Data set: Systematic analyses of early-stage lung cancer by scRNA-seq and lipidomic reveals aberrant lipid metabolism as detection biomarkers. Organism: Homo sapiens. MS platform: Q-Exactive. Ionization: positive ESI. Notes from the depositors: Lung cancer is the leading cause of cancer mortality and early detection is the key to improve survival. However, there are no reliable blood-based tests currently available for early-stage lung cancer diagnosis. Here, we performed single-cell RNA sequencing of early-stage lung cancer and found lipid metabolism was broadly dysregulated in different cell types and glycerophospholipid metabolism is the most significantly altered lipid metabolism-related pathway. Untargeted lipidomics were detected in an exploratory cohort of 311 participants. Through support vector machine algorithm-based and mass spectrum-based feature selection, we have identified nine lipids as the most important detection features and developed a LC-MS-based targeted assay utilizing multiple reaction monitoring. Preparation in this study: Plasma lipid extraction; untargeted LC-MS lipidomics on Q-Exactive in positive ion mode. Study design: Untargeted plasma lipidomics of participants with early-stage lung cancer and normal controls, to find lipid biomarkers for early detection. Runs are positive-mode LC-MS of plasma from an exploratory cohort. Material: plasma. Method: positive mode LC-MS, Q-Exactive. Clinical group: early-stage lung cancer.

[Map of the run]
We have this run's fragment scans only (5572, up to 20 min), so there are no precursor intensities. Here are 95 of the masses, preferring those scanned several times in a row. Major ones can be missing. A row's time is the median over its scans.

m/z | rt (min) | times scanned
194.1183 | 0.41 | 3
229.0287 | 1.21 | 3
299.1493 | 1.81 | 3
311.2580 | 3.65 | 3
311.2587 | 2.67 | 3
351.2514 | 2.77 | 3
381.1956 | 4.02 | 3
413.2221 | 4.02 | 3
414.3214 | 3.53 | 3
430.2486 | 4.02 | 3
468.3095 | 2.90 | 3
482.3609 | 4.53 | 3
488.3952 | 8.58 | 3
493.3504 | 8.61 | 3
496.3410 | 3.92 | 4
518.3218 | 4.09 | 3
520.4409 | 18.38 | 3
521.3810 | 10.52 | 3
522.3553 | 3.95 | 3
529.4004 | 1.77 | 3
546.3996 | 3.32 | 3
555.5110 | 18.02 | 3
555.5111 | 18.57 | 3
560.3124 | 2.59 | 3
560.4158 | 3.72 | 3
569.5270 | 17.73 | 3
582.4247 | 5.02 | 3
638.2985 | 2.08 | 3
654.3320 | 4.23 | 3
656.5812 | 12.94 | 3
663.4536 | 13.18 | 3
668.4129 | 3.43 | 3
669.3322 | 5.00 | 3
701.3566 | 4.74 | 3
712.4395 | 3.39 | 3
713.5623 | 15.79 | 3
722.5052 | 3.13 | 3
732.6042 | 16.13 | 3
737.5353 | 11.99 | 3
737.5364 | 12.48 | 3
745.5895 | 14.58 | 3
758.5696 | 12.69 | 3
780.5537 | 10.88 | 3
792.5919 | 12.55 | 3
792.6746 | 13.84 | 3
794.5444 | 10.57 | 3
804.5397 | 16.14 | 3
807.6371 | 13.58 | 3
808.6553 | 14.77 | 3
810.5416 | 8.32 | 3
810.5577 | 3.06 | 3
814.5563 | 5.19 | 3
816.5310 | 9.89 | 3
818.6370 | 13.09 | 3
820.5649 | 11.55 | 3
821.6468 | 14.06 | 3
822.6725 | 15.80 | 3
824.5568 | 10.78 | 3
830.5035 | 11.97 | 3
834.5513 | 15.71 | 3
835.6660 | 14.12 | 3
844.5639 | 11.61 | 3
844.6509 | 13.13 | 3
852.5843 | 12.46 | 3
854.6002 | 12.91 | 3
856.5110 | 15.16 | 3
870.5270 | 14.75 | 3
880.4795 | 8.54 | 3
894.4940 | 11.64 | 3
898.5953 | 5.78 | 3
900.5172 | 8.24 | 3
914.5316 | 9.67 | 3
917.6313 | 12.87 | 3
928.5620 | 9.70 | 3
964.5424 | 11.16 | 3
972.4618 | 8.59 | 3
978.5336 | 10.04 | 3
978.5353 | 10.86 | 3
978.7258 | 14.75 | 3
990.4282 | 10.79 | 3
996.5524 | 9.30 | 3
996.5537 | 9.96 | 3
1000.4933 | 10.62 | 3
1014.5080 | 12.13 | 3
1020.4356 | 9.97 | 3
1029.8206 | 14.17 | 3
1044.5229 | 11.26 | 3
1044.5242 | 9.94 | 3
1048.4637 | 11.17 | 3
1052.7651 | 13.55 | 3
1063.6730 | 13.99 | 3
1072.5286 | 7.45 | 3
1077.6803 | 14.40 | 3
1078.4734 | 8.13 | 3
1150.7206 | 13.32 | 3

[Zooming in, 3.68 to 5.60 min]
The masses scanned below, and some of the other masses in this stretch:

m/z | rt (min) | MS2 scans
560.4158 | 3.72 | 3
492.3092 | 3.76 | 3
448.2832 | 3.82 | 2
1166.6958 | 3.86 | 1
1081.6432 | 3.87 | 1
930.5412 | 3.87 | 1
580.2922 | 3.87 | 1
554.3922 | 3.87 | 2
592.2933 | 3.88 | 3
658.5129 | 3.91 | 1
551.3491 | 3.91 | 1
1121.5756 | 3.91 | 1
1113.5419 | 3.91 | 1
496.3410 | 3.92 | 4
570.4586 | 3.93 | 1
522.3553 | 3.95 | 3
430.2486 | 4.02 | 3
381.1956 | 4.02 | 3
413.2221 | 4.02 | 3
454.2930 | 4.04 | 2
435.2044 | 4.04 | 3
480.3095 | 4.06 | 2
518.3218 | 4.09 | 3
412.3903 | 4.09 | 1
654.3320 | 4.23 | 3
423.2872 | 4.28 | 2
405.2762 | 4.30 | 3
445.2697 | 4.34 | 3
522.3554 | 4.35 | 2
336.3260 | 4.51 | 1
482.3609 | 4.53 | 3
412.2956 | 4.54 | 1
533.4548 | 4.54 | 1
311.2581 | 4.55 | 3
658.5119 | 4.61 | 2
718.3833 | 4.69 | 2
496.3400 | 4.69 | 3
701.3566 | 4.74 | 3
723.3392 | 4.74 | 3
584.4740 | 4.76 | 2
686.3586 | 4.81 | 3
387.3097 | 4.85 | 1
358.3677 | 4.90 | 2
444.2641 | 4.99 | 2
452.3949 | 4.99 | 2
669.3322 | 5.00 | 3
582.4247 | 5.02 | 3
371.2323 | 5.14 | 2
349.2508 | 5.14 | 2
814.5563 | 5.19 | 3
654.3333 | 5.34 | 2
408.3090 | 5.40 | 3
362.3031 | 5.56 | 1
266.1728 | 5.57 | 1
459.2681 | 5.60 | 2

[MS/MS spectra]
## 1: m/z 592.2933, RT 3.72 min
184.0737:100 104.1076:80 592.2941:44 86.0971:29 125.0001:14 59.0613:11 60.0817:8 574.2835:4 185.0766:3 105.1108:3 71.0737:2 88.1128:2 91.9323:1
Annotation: By mass alone: 104.1076 C5H14NO+, 86.0971 C5H12N+, 60.0817 C3H10N+, 59.0613 C2H7N2+. No confident formula. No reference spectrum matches.

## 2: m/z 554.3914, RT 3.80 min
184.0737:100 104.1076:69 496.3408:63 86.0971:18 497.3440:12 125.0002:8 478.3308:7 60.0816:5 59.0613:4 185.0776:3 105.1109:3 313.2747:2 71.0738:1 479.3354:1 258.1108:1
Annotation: Ion C26H57N3O7P+, likely [M+NH4]+ of C26H53N2O7P; structure open.
Peak assignments:
- 59.0613: C2H7N2+
- 60.0816: C3H10N+
- 86.0971: C5H12N+
- 104.1076: C5H14NO+
- 125.0002: C2H6O4P+
- 478.3308: C24H49NO6P+ (loss of C2H8N2O)
- 496.3408: C24H51NO7P+ (loss of C2H6N2)

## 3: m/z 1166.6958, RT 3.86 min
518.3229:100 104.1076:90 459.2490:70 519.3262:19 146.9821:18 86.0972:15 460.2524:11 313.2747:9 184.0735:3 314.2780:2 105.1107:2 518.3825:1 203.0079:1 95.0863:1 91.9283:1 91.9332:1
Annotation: By mass alone: 104.1076 C5H14NO+, 86.0972 C5H12N+. No confident formula. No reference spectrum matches.

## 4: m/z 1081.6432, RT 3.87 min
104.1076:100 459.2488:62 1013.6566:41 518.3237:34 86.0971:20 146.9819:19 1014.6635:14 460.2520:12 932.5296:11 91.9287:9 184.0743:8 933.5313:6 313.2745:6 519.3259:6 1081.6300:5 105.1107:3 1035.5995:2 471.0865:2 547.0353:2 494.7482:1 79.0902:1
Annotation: By mass alone: 104.1076 C5H14NO+, 86.0971 C5H12N+. No confident formula. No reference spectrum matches.

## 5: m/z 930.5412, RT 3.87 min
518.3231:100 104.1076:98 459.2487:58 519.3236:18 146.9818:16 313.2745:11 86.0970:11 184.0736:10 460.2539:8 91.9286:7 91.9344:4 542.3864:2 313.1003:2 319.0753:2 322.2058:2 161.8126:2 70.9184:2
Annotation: By mass alone: 104.1076 C5H14NO+, 86.0970 C5H12N+. No confident formula. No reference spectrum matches.

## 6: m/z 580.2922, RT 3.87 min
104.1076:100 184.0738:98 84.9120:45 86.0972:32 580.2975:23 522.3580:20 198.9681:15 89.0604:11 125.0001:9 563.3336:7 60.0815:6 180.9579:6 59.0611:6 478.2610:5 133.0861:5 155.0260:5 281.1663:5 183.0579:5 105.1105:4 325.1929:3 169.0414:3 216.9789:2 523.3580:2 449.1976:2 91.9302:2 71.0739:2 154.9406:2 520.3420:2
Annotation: By mass alone: 104.1076 C5H14NO+, 89.0604 C4H9O2+, 86.0972 C5H12N+, 60.0815 C3H10N+, 59.0611 C2H7N2+. No confident formula. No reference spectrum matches.

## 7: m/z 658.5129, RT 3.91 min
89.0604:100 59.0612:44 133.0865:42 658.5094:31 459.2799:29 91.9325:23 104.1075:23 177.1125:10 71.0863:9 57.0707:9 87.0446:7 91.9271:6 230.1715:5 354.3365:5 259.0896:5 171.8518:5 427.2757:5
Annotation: Ion formula probably C33H72NO11+. Class: Organooxygen compounds.
Peak assignments:
- 57.0707: C4H9+
- 71.0863: C5H11+
- 87.0446: C4H7O2+
- 89.0604: C4H9O2+
- 133.0865: C6H13O3+
- 177.1125: C8H17O4+
- 354.3365: C22H44NO2+
- 459.2799: C20H43O11+
- 658.5094: C33H72NO11+ (precursor)

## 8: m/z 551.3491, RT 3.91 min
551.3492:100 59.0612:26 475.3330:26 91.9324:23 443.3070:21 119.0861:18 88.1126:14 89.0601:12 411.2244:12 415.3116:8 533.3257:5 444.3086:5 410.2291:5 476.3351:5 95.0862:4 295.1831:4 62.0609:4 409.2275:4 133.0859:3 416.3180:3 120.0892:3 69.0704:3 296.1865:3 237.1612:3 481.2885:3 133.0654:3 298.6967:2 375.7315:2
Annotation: By mass alone: 119.0861 C9H11+, 95.0862 C7H11+, 89.0601 C4H9O2+, 88.1126 C5H14N+, 69.0704 C5H9+, 62.0609 C2H8NO+, 59.0612 C2H7N2+. No confident formula. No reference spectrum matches.

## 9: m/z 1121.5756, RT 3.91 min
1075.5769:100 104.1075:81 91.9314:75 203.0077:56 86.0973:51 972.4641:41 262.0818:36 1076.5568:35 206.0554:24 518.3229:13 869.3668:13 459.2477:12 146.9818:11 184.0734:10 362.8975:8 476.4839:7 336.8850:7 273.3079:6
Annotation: Losses from the precursor: CH3NO to 1076.5568, CH2O2 to 1075.5769. By mass alone: 104.1075 C5H14NO+, 86.0973 C5H12N+. No confident formula. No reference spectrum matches.

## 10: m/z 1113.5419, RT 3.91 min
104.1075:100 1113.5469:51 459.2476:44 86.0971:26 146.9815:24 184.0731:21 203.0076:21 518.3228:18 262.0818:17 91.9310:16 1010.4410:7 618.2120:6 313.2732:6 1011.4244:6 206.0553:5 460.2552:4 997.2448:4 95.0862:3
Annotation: By mass alone: 104.1075 C5H14NO+, 86.0971 C5H12N+. No confident formula. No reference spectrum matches.

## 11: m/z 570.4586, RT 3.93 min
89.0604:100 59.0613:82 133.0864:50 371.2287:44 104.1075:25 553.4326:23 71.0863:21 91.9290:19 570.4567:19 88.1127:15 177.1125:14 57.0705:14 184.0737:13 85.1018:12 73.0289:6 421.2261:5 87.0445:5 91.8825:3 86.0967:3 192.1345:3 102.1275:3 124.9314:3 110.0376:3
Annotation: Ion formula probably C29H64NO9+.
Peak assignments:
- 57.0705: C4H9+
- 71.0863: C5H11+
- 73.0289: C3H5O2+
- 85.1018: C6H13+
- 87.0445: C4H7O2+
- 89.0604: C4H9O2+
- 133.0864: C6H13O3+
- 177.1125: C8H17O4+
- 371.2287: C16H35O9+
- 553.4326: C29H61O9+ (loss of NH3)
- 570.4567: C29H64NO9+ (precursor)

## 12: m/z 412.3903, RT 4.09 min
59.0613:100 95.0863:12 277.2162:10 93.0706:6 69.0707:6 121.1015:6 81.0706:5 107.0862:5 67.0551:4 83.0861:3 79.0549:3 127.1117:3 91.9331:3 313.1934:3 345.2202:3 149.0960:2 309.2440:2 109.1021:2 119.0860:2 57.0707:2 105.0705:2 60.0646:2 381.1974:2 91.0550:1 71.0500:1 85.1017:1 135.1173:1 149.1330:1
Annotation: By mass alone: 121.1015 C9H13+, 95.0863 C7H11+, 93.0706 C7H9+, 69.0707 C5H9+, 59.0613 C2H7N2+. Ranked ion formulas (unconfirmed): C24H50N3O2+, score 0.27. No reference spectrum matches.

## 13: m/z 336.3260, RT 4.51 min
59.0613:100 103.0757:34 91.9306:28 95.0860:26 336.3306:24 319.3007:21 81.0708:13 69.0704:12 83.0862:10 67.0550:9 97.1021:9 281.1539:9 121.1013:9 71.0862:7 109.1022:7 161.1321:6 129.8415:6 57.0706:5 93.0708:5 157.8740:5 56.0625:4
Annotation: Ion formula C22H42NO+; adduct and structure open. A better scan would help confirm this. Some main peaks are unassigned, so the spectrum may be mixed.

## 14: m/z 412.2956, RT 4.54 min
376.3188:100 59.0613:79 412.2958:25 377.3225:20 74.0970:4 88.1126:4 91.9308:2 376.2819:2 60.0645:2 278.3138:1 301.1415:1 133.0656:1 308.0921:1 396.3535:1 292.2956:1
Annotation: Losses from the precursor: HCl to 376.3188. By mass alone: 59.0613 C2H7N2+. No confident formula. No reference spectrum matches.

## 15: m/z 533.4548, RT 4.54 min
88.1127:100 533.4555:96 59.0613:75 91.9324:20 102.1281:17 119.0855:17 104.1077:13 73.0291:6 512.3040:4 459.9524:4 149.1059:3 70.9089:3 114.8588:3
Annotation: Ion formula C32H62NaO4+; adduct and structure open. Another ion of the same compound would help confirm this. Some main peaks are unassigned, so the spectrum may be mixed.

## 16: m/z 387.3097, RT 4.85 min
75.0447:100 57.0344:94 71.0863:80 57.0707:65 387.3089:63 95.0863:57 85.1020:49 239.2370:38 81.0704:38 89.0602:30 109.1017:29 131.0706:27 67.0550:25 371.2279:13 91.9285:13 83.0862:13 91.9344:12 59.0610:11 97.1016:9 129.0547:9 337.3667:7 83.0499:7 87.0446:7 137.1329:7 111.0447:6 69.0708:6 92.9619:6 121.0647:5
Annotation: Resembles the [M+H]+ spectrum of MG 18:0 (m/z 359.3156); the precursor differs by +CO. Ion C22H43O5+, neutral C22H42O5. The link is tentative.
Peak assignments:
- 57.0344: C3H5O+
- 57.0707: C4H9+
- 67.0550: C5H7+
- 69.0708: C5H9+
- 71.0863: C5H11+
- 75.0447: C3H7O2+
- 81.0704: C6H9+
- 83.0499: C5H7O+
- 83.0862: C6H11+
- 85.1020: C6H13+
- 95.0863: C7H11+
- 97.1016: C7H13+
- 109.1017: C8H13+
- 121.0647: C8H9O+
- 137.1329: C10H17+
- 387.3089: C22H43O5+ (precursor)

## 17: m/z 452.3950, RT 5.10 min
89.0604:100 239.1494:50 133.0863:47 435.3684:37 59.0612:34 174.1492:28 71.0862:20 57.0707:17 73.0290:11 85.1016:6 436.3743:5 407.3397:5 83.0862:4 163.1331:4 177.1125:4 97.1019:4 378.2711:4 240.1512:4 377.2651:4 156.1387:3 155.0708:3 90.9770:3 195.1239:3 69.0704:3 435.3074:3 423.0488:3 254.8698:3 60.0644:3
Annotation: Ion formula C24H54NO6+; adduct and structure open. Class: Organooxygen compounds.
Peak assignments:
- 57.0707: C4H9+
- 71.0862: C5H11+
- 73.0290: C3H5O2+
- 83.0862: C6H11+
- 85.1016: C6H13+
- 174.1492: C9H20NO2+
- 239.1494: C10H23O6+
- 407.3397: C22H47O6+ (loss of C2H7N)
- 435.3684: C24H51O6+ (loss of NH3)

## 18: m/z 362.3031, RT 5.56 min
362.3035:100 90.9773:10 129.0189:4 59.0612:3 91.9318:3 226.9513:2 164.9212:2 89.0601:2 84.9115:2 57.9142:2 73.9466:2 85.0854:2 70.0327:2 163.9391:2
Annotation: Ion formula C21H41NNaO2+; adduct and structure open. Another ion of the same compound would help confirm this.

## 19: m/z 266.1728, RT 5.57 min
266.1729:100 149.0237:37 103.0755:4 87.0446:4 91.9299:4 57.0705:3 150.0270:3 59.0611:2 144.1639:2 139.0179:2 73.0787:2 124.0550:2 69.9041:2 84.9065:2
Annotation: Ion formula C13H25NNaO3+; adduct and structure open. Another ion of the same compound would help confirm this.

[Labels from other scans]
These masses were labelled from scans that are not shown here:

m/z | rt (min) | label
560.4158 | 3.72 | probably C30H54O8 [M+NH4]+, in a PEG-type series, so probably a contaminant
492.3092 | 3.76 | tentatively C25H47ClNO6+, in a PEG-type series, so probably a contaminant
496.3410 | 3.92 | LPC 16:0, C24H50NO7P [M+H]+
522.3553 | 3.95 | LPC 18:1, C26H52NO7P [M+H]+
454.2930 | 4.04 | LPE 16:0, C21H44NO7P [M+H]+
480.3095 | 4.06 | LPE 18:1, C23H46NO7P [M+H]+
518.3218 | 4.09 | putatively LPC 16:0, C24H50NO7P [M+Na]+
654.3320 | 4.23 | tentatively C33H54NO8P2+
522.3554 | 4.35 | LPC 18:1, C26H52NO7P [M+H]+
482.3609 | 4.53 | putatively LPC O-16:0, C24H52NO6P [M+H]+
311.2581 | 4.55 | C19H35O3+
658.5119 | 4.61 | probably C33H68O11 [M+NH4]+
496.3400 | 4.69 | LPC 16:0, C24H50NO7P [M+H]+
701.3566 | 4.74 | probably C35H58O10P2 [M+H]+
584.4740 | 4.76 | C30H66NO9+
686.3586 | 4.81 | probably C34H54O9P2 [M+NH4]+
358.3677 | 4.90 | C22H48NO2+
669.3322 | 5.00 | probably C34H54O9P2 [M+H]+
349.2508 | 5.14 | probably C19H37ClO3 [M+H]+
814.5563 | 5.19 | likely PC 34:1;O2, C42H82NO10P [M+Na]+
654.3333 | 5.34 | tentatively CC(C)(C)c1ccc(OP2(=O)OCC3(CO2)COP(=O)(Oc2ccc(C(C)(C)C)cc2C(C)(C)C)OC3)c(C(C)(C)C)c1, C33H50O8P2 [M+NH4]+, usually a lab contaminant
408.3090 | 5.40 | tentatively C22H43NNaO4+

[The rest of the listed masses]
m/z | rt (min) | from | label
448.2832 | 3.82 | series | likely a PEG-type polymer or detergent, one of a series 44.026 Da apart in neutral mass
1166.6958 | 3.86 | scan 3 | unknown
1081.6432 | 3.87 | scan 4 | unknown
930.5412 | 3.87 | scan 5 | unknown
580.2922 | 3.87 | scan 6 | unknown
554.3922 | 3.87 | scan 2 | probably C26H53N2O7P [M+NH4]+
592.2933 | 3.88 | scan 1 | unknown
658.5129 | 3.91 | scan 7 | tentatively C33H72NO11+
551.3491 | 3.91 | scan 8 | unknown
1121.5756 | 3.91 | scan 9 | unknown
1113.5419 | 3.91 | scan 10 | unknown
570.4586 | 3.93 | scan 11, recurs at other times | tentatively C29H64NO9+ (perhaps background, or a peak's tail)
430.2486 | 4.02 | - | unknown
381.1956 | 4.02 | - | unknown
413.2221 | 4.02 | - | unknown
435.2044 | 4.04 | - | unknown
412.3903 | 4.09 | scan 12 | unknown
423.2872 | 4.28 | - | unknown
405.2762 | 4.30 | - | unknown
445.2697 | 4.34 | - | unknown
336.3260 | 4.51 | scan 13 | probably C22H42NO+ (the spectrum may be mixed)
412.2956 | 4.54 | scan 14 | unknown
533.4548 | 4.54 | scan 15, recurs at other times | probably C32H62NaO4+ (the spectrum may be mixed) (perhaps background, or a peak's tail)
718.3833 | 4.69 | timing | probably [M+NH4]+ of the molecule that gives 701.3566 (C35H58O10P2)
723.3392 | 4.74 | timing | probably [M+Na]+ of the molecule that gives 701.3566 (C35H58O10P2)
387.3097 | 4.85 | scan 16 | probably C22H42O5 [M+H]+
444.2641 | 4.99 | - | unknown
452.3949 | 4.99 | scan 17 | C24H54NO6+
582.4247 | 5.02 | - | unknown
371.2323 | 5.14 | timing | probably [M+Na]+ of the molecule that gives 349.2508 (C19H37ClO3)
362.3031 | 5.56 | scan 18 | probably C21H41NNaO2+
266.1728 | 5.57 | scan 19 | probably C13H25NNaO3+
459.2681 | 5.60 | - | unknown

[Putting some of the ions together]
- At 4.74 min, 3 masses probably come from one molecule, C35H58O10P2: 701.3566 [M+H]+, 723.3392 [M+Na]+ and 718.3833 [M+NH4]+.
- At 5.14 min, 2 masses probably come from one molecule, C19H37ClO3: 349.2508 [M+H]+ and 371.2323 [M+Na]+.